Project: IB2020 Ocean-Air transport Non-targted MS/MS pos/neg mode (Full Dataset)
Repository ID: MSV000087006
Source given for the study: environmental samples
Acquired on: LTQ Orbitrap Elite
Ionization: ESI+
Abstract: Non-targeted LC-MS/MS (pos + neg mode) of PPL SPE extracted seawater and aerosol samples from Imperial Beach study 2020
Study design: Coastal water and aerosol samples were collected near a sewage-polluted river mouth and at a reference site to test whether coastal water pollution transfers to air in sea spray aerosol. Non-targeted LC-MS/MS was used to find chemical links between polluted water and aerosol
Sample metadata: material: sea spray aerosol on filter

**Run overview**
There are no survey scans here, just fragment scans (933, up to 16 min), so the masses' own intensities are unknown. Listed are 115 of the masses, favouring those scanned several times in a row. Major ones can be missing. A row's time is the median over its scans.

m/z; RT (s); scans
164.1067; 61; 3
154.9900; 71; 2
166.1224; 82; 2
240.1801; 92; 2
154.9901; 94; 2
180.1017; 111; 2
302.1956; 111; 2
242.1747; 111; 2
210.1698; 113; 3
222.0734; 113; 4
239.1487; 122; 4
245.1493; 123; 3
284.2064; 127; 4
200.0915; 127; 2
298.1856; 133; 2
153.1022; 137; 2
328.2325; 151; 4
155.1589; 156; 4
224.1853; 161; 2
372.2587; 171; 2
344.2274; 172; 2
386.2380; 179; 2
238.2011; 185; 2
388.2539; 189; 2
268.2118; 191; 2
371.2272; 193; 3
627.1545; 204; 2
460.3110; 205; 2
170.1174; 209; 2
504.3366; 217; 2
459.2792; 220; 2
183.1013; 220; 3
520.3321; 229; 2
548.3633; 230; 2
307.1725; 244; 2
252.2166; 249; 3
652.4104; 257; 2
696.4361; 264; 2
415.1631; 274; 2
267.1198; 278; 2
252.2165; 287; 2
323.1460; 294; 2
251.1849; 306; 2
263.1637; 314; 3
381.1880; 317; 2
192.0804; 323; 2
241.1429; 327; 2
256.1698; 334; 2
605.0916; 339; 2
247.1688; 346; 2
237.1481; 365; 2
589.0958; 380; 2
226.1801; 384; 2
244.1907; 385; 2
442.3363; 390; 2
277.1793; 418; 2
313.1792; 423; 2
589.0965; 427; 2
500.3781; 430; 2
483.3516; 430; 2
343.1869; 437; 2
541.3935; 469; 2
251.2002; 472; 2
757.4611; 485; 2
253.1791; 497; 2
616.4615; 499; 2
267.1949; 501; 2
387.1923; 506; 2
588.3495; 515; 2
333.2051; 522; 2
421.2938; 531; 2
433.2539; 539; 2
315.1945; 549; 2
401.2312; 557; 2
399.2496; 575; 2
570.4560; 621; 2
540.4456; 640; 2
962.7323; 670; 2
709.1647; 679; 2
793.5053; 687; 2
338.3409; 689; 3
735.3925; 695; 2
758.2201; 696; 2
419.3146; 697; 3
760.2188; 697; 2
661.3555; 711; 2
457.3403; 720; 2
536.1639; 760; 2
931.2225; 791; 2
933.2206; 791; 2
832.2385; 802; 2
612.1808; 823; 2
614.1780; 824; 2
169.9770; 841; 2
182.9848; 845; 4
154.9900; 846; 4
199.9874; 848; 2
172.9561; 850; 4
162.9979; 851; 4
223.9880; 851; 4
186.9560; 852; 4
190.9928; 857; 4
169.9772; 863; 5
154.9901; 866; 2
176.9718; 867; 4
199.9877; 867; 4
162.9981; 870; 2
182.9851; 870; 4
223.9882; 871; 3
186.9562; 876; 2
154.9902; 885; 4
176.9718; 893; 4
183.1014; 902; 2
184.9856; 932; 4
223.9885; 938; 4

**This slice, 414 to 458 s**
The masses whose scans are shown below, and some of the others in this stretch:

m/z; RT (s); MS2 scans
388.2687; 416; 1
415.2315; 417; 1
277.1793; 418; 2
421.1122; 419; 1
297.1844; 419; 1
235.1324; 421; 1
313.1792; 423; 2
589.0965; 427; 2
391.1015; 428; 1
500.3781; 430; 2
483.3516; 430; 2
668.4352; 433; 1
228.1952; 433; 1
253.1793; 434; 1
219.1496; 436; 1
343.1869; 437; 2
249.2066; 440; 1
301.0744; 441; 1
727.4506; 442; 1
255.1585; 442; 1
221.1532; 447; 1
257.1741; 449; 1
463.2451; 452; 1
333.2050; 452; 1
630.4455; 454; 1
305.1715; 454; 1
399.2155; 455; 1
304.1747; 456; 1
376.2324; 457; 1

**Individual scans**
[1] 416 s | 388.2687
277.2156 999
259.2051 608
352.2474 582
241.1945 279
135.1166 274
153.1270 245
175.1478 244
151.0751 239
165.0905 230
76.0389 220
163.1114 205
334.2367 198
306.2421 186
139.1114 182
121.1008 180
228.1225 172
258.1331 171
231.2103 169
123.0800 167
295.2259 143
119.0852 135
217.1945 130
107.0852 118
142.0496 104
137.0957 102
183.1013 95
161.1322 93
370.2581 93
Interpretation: A weak lead: FA 18:1;O3 amide of glycine, C20H37NO6, [M+H]+.
Peaks:
  m/z 370.2581 C20H36NO5+ (H2O lost)
  m/z 352.2474 C20H34NO4+ (2 H2O lost)
  m/z 334.2367 C20H32NO3+ (3 H2O lost)
  m/z 306.2421 C19H32NO2+
  m/z 295.2259 C18H31O3+ (C2H7NO3 lost)
  m/z 277.2156 C18H29O2+
  m/z 259.2051 C18H27O+
  m/z 258.1331 C12H20NO5+
  m/z 241.1945 C18H25+
  m/z 231.2103 C17H27+
  m/z 228.1225 C11H18NO4+
  m/z 183.1013 C10H15O3+
  m/z 175.1478 C13H19+
  m/z 165.0905 C10H13O2+
  m/z 163.1114 C11H15O+
  m/z 161.1322 C12H17+
  m/z 153.1270 C10H17O+
  m/z 151.0751 C9H11O2+
  m/z 142.0496 C6H8NO3+
  m/z 139.1114 C9H15O+
  m/z 137.0957 C9H13O+
  m/z 135.1166 C10H15+
  m/z 123.0800 C8H11O+
  m/z 121.1008 C9H13+
  m/z 119.0852 C9H11+
  m/z 107.0852 C8H11+
  m/z 76.0389 C2H6NO2+

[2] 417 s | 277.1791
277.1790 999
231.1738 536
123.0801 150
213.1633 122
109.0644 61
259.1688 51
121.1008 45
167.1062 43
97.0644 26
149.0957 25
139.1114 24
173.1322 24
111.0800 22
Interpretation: Tentatively 13-Keto-8(14)-Podocarpen-18-oic acid, CC1(C(=O)O)CCCC2(C)C3CCC(=O)C=C3CCC12 (C17H24O3, [M+H]+).
Possible structures for C17H24O3 [M+H]+ (probability):
  13-Keto-8(14)-Podocarpen-18-oic acid, CC1(C(=O)O)CCCC2(C)C3CCC(=O)C=C3CCC12 0.59
  CC1(C(=O)O)CCC2C(CCC3=CC(=O)CCC32C)C1 0.04
  CC(C)=C1CC(C)(C(=O)O)C23CCCC12CC(=O)CC3 0.03
  none of these 0.34
Peaks:
  m/z 277.1790 C17H25O3+ precursor
  m/z 259.1688 C17H23O2+ (H2O lost)
  m/z 231.1738 C16H23O+ (CH2O2 lost)
  m/z 213.1633 C16H21+ (CH2O2 + H2O lost)
  m/z 173.1322 C13H17+
  m/z 167.1062 C10H15O2+
  m/z 149.0957 C10H13O+
  m/z 139.1114 C9H15O+
  m/z 123.0801 C8H11O+
  m/z 121.1008 C9H13+
  m/z 111.0800 C7H11O+
  m/z 109.0644 C7H9O+
  m/z 97.0644 C6H9O+

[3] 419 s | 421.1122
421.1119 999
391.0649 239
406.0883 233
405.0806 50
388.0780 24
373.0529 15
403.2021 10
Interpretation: Ion C20H21O10+, likely [M+H]+ of C20H20O10; structure open.
Peaks:
  m/z 421.1119 C20H21O10+ precursor
  m/z 406.0883 C19H18O10+•
  m/z 405.0806 C19H17O10+ (CH4 lost)
  m/z 391.0649 C18H15O10+ (C2H6 lost)
  m/z 373.0529 C18H13O9+

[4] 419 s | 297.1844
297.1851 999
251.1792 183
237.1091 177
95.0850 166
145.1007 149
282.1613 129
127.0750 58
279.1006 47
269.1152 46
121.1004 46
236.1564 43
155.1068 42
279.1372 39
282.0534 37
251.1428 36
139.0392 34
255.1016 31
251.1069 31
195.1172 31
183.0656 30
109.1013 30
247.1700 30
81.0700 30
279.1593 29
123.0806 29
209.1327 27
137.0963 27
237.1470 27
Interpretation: Composition C20H25O2+; not identified further. This scan alone may not settle the call.
Peaks:
  m/z 297.1851 C20H25O2+ precursor
  m/z 282.1613 C19H22O2+•
  m/z 251.1792 C19H23+ (CH2O2 lost)
  m/z 251.1428 C18H19O+ (C2H6O lost)
  m/z 209.1327 C16H17+ (C4H8O2 lost)
  m/z 195.1172 C15H15+
  m/z 155.1068 C9H15O2+
  m/z 145.1007 C11H13+
  m/z 137.0963 C9H13O+
  m/z 127.0750 C7H11O2+
  m/z 123.0806 C8H11O+
  m/z 121.1004 C9H13+
  m/z 109.1013 C8H13+
  m/z 95.0850 C7H11+
  m/z 81.0700 C6H9+

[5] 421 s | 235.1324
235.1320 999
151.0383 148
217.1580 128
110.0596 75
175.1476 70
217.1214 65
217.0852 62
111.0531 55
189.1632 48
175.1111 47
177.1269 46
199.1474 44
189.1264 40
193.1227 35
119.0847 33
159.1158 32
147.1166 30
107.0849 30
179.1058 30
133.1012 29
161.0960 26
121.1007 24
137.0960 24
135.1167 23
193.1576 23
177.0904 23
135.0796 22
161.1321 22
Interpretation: Composition C14H19O3+; not identified further.
Peaks:
  m/z 235.1320 C14H19O3+ precursor
  m/z 217.1214 C14H17O2+ (H2O lost)
  m/z 193.1227 C12H17O2+ (C2H2O lost)
  m/z 189.1264 C13H17O+ (CH2O2 lost)
  m/z 179.1058 C11H15O2+ (C3H4O lost)
  m/z 177.1269 C12H17O+ (C2H2O2 lost)
  m/z 177.0904 C11H13O2+ (C3H6O lost)
  m/z 175.1111 C12H15O+ (C2H4O2 lost)
  m/z 161.1321 C12H17+ (C2H2O3 lost)
  m/z 161.0960 C11H13O+ (C3H6O2 lost)
  m/z 159.1158 C12H15+ (C2H4O3 lost)
  m/z 151.0383 C8H7O3+ (C6H12 lost)
  m/z 147.1166 C11H15+ (C3H4O3 lost)
  m/z 137.0960 C9H13O+ (C5H6O2 lost)
  m/z 135.1167 C10H15+
  m/z 135.0796 C9H11O+
  m/z 133.1012 C10H13+
  m/z 121.1007 C9H13+
  m/z 119.0847 C9H11+
  m/z 107.0849 C8H11+

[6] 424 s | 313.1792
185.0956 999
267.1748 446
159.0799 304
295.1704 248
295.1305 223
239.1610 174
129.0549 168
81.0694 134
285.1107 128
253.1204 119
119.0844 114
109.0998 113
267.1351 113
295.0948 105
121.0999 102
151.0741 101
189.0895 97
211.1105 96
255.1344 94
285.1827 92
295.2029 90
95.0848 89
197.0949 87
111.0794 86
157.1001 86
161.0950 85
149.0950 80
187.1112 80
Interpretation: Precursor loses CH2O2 to 267.1748. Low-mass fragments fit 157.1001 C12H13+, 129.0549 C6H9O3+, 95.0848 C7H11+, 81.0694 C6H9+.

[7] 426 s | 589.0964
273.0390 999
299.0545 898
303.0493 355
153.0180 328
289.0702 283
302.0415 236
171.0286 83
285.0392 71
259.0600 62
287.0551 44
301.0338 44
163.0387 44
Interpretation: Ion C30H21O13+, likely [M+H]+ of C30H20O13; structure open.
Peaks:
  m/z 303.0493 C15H11O7+
  m/z 302.0415 C15H10O7+•
  m/z 301.0338 C15H9O7+
  m/z 299.0545 C16H11O6+
  m/z 289.0702 C15H13O6+
  m/z 287.0551 C15H11O6+
  m/z 285.0392 C15H9O6+
  m/z 273.0390 C14H9O6+
  m/z 259.0600 C14H11O5+
  m/z 171.0286 C7H7O5+
  m/z 163.0387 C9H7O3+
  m/z 153.0180 C7H5O4+

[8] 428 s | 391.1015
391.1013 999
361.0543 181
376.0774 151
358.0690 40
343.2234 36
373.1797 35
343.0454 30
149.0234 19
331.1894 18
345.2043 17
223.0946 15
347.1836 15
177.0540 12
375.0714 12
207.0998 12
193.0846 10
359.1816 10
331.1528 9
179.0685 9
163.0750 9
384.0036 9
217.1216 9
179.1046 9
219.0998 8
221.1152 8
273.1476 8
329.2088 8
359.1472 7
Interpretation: Ion C19H19O9+, likely [M+H]+ of C19H18O9; structure open.
Possible structures for C19H18O9 [M+H]+ (probability):
  5,3',4'-Trihydroxy-3,6,7,8-tetramethoxyflavone, COc1c(OC)c(O)c2c(=O)c(OC)c(-c3ccc(O)c(O)c3)oc2c1OC 0.14
  COc1cc(-c2oc3c(OC)c(OC)c(O)c(OC)c3c(=O)c2O)ccc1O 0.08
  5,7,5'-Trihydroxy-3,6,2',4'-tetramethoxyflavone, COc1cc(OC)c(-c2oc3cc(O)c(OC)c(O)c3c(=O)c2OC)cc1O 0.08
  Gardenin E, COc1c(O)cc(-c2cc(=O)c3c(O)c(OC)c(OC)c(OC)c3o2)cc1O 0.05
  5,2',4'-Trihydroxy-3,6,7,8-tetramethoxyflavone, COc1c(OC)c(O)c2c(=O)c(OC)c(-c3ccc(O)cc3O)oc2c1OC 0.05
  none of these 0.60
Peaks:
  m/z 391.1013 C19H19O9+ precursor
  m/z 376.0774 C18H16O9+•
  m/z 375.0714 C18H15O9+ (CH4 lost)
  m/z 361.0543 C17H13O9+ (C2H6 lost)
  m/z 193.0846 C11H13O3+
  m/z 177.0540 C10H9O3+
  m/z 163.0750 C10H11O2+
  m/z 149.0234 C8H5O3+

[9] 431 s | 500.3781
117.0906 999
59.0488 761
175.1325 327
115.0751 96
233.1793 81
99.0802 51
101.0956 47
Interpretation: Likely PPG (8), CC(O)COC(C)COC(C)COC(C)COC(C)COC(C)COC(C)COC(C)CO (C24H50O9, [M+NH4]+). Likely class: Organooxygen compounds.
Possible structures for C24H50O9 [M+NH4]+ (probability):
  PPG (8), CC(O)COC(C)COC(C)COC(C)COC(C)COC(C)COC(C)COC(C)CO 0.72
  CC(O)COC(C)COC(C)COC(C)COCC(C)OCC(C)OCC(C)OCC(C)O 0.06
  none of these 0.22
Peaks:
  m/z 175.1325 C9H19O3+
  m/z 117.0906 C6H13O2+
  m/z 115.0751 C6H11O2+
  m/z 101.0956 C6H13O+
  m/z 99.0802 C6H11O+
  m/z 59.0488 C3H7O+

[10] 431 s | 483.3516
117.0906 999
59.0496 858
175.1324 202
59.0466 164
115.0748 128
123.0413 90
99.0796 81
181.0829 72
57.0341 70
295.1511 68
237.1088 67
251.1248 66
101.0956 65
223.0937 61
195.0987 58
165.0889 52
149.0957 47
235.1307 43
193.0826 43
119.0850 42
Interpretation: Comes out with scan 9, and the two masses fit one molecule, C24H50O9, as [M+NH4]+ there and [M+H]+ here. Tentatively PPG (8), CC(O)COC(C)COC(C)COC(C)COC(C)COC(C)COC(C)COC(C)CO (C24H50O9, [M+H]+).
Possible structures for C24H50O9 [M+H]+ (probability):
  PPG (8), CC(O)COC(C)COC(C)COC(C)COC(C)COC(C)COC(C)COC(C)CO 0.65
  none of these 0.35
Peaks:
  m/z 175.1324 C9H19O3+
  m/z 149.0957 C10H13O+
  m/z 119.0850 C9H11+
  m/z 117.0906 C6H13O2+
  m/z 115.0748 C6H11O2+
  m/z 101.0956 C6H13O+
  m/z 99.0796 C6H11O+
  m/z 59.0496 C3H7O+
  m/z 57.0341 C3H5O+

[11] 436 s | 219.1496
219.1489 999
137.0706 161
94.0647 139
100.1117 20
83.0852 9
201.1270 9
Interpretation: Likely 1-cyclohexyl-3-phenylurea, O=C(Nc1ccccc1)NC1CCCCC1 (C13H18N2O, [M+H]+). Likely class: Benzene and substituted derivatives.
Possible structures for C13H18N2O [M+H]+ (probability):
  1-cyclohexyl-3-phenylurea, O=C(Nc1ccccc1)NC1CCCCC1 0.76
  none of these 0.24
Peaks:
  m/z 219.1489 C13H19N2O+ precursor
  m/z 137.0706 C7H9N2O+ (C6H10 lost)
  m/z 100.1117 C6H14N+
  m/z 94.0647 C6H8N+
  m/z 83.0852 C6H11+

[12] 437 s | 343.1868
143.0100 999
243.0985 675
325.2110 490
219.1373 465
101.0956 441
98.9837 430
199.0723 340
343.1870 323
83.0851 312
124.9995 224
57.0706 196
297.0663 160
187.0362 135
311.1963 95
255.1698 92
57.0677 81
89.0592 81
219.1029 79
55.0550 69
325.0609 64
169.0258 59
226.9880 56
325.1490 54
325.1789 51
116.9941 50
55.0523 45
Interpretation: [M+H]+ of C14H31O7P; a weak lead is bis(2-butoxyethyl) 2-hydroxyethyl phosphate, CCCCOCCOP(=O)(OCCO)OCCOCCCC or something close to it. Likely class: Organic phosphoric acids and derivatives.
Possible structures for C14H31O7P [M+H]+ (probability):
  bis(2-butoxyethyl) 2-hydroxyethyl phosphate, CCCCOCCOP(=O)(OCCO)OCCOCCCC 0.39
  CCCCOCCOCCOP(=O)(O)OCCOCCCC (in silico) 0.04
  none of these 0.57
Peaks:
  m/z 343.1870 C14H32O7P+ precursor
  m/z 243.0985 C8H20O6P+
  m/z 199.0723 C6H16O5P+
  m/z 187.0362 C4H12O6P+
  m/z 169.0258 C4H10O5P+
  m/z 143.0100 C2H8O5P+
  m/z 124.9995 C2H6O4P+
  m/z 101.0956 C6H13O+
  m/z 98.9837 H4O4P+
  m/z 89.0592 C4H9O2+
  m/z 83.0851 C6H11+
  m/z 57.0706 C4H9+
  m/z 55.0550 C4H7+

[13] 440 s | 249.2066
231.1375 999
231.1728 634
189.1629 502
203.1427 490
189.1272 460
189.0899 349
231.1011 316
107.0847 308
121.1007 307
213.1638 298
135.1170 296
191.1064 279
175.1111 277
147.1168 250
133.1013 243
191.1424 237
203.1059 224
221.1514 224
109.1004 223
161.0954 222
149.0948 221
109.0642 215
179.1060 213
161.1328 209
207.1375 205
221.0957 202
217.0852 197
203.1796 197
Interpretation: Tentative composition C13H29O4+. This spectrum alone may not be enough to confirm it.

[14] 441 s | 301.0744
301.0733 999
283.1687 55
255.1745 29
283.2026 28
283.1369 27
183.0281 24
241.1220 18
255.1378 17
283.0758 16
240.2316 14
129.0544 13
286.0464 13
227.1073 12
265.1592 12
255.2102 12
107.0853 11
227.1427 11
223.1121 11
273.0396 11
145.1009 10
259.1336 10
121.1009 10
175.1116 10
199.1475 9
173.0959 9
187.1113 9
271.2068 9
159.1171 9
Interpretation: Low-mass fragments fit 145.1009 C11H13+, 129.0544 C6H9O3+, 121.1009 C9H13+, 107.0853 C8H11+.

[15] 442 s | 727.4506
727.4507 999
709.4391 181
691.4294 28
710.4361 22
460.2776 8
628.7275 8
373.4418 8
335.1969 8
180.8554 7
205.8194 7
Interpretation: Ion C41H63N2O9+, likely [M+H]+ of C41H62N2O9; structure open.
Peaks:
  m/z 727.4507 C41H63N2O9+ precursor
  m/z 709.4391 C41H61N2O8+ (H2O lost)
  m/z 691.4294 C41H59N2O7+ (2 H2O lost)
  m/z 335.1969 C18H27N2O4+

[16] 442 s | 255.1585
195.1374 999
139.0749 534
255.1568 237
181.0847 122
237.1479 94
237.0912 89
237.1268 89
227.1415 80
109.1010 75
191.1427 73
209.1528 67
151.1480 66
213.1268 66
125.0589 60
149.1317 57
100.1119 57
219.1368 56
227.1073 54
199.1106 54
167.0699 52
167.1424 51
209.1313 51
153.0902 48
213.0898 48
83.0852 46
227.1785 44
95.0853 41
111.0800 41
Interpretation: Composition C14H23O4+; not identified further.
Peaks:
  m/z 255.1568 C14H23O4+ precursor
  m/z 237.1479 C14H21O3+ (H2O lost)
  m/z 219.1368 C14H19O2+ (2 H2O lost)
  m/z 209.1528 C13H21O2+ (CH2O2 lost)
  m/z 195.1374 C12H19O2+ (C2H4O2 lost)
  m/z 191.1427 C13H19O+ (CH2O2 + H2O lost)
  m/z 181.0847 C10H13O3+ (C4H10O lost)
  m/z 167.1424 C11H19O+ (C3H4O3 lost)
  m/z 167.0699 C9H11O3+ (C5H12O lost)
  m/z 153.0902 C9H13O2+
  m/z 151.1480 C11H19+
  m/z 149.1317 C11H17+
  m/z 139.0749 C8H11O2+
  m/z 125.0589 C7H9O2+
  m/z 111.0800 C7H11O+
  m/z 109.1010 C8H13+
  m/z 95.0853 C7H11+
  m/z 83.0852 C6H11+

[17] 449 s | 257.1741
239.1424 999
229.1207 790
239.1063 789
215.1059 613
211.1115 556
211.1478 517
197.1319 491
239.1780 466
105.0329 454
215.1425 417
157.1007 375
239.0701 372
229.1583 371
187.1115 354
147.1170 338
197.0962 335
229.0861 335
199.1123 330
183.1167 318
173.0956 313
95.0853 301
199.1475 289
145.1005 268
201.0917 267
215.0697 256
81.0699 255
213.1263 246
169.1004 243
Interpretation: Tentative composition C14H25O4+. This spectrum alone may not be enough to confirm it.

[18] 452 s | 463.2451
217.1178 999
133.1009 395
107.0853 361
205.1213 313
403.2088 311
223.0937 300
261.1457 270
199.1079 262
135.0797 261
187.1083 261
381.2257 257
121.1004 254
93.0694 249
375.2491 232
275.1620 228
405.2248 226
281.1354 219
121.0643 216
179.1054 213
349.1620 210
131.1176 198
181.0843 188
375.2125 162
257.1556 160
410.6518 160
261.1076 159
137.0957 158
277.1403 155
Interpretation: Low-mass fragments fit 137.0957 C9H13O+, 133.1009 C10H13+, 131.1176 C6H15N2O+, 121.1004 C9H13+, 121.0643 C8H9O+, 107.0853 C8H11+, 93.0694 C7H9+.

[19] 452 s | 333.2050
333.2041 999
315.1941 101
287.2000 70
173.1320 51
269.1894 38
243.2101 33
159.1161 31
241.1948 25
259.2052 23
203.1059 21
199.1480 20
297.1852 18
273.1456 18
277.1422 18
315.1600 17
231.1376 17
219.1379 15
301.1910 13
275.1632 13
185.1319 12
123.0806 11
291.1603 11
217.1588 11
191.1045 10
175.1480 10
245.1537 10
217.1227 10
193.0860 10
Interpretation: Composition C20H29O4+; not identified further.
Peaks:
  m/z 333.2041 C20H29O4+ precursor
  m/z 315.1941 C20H27O3+ (H2O lost)
  m/z 297.1852 C20H25O2+ (2 H2O lost)
  m/z 287.2000 C19H27O2+ (CH2O2 lost)
  m/z 277.1422 C16H21O4+ (C4H8 lost)
  m/z 275.1632 C17H23O3+ (C3H6O lost)
  m/z 269.1894 C19H25O+ (CH2O2 + H2O lost)
  m/z 259.2052 C18H27O+ (C2H2O3 lost)
  m/z 245.1537 C16H21O2+ (C4H8O2 lost)
  m/z 243.2101 C18H27+ (C2H2O4 lost)
  m/z 241.1948 C18H25+ (C2H4O4 lost)
  m/z 231.1376 C15H19O2+
  m/z 219.1379 C14H19O2+
  m/z 217.1588 C15H21O+
  m/z 217.1227 C14H17O2+
  m/z 203.1059 C13H15O2+
  m/z 199.1480 C15H19+
  m/z 193.0860 C11H13O3+
  m/z 185.1319 C14H17+
  m/z 175.1480 C13H19+
  m/z 173.1320 C13H17+
  m/z 159.1161 C12H15+
  m/z 123.0806 C8H11O+

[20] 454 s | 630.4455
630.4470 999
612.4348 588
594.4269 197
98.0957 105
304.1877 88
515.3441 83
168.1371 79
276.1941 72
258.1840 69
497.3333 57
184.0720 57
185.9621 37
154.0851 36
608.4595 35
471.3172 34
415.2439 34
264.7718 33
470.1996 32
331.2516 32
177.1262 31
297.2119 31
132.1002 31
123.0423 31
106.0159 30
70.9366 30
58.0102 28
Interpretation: Composition C36H60N3O6+; not identified further.
Peaks:
  m/z 630.4470 C36H60N3O6+ precursor
  m/z 612.4348 C36H58N3O5+ (H2O lost)
  m/z 594.4269 C36H56N3O4+ (2 H2O lost)
  m/z 276.1941 C17H26NO2+
  m/z 258.1840 C17H24NO+
  m/z 177.1262 C12H17O+
  m/z 168.1371 C10H18NO+
  m/z 154.0851 C8H12NO2+
  m/z 98.0957 C6H12N+

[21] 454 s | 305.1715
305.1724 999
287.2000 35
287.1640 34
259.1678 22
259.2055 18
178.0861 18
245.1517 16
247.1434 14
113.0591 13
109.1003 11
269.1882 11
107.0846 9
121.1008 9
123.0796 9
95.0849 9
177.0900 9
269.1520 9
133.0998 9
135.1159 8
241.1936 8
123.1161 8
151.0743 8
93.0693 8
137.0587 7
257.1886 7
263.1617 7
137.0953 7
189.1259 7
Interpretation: Composition C16H26NaO4+; not identified further. Another ion of the same compound would help confirm this.

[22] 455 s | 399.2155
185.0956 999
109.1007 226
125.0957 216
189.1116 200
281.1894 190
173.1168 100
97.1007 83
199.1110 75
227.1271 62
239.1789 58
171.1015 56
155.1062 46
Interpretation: Composition C24H31O5+; not identified further.
Peaks:
  m/z 281.1894 C20H25O+
  m/z 239.1789 C18H23+
  m/z 227.1271 C12H19O4+
  m/z 199.1110 C14H15O+
  m/z 189.1116 C9H17O4+
  m/z 185.0956 C13H13O+
  m/z 173.1168 C9H17O3+
  m/z 171.1015 C9H15O3+
  m/z 155.1062 C9H15O2+
  m/z 125.0957 C8H13O+
  m/z 109.1007 C8H13+
  m/z 97.1007 C7H13+

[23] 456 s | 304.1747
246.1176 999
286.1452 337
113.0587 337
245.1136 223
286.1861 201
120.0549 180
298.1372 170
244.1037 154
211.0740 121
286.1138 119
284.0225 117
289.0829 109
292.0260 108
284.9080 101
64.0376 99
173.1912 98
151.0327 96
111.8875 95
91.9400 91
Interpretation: Tentative composition C14H26NO6+. This scan alone may not settle the call.

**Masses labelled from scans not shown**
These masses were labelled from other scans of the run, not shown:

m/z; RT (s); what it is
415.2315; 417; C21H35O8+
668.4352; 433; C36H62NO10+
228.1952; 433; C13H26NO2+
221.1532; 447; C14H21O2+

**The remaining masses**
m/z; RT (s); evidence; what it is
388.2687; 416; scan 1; tentatively FA 18:1;O3 amide of glycine, C20H37NO6 [M+H]+
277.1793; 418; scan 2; tentatively 13-Keto-8(14)-Podocarpen-18-oic acid, C17H24O3 [M+H]+
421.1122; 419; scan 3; probably C20H20O10 [M+H]+
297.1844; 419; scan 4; probably C20H25O2+
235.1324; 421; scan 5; C14H19O3+
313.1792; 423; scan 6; no label
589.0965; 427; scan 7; probably C30H20O13 [M+H]+
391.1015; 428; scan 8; probably C19H18O9 [M+H]+
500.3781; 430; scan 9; likely PPG (8), C24H50O9 [M+NH4]+, usually a lab contaminant
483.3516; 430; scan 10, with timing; probably [M+H]+ of the molecule that gives 500.3781 (likely PPG (8)), usually a lab contaminant
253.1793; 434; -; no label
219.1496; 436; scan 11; likely 1-cyclohexyl-3-phenylurea, C13H18N2O [M+H]+
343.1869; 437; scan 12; tentatively bis(2-butoxyethyl) 2-hydroxyethyl phosphate or an isomer, C14H31O7P [M+H]+, usually a lab contaminant
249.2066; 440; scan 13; tentatively C13H29O4+
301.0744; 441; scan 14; no label
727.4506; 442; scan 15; probably C41H62N2O9 [M+H]+
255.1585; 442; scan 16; C14H23O4+
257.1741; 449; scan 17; tentatively C14H25O4+
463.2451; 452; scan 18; no label
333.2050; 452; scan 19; C20H29O4+
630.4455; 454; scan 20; C36H60N3O6+
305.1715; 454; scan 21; probably C16H26NaO4+
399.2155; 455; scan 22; C24H31O5+
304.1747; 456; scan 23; tentatively C14H26NO6+
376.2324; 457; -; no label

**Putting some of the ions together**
- At 430 s, 2 masses probably come from one molecule, likely PPG (8) (C24H50O9), usually a lab contaminant: 500.3781 [M+NH4]+ and 483.3516 [M+H]+.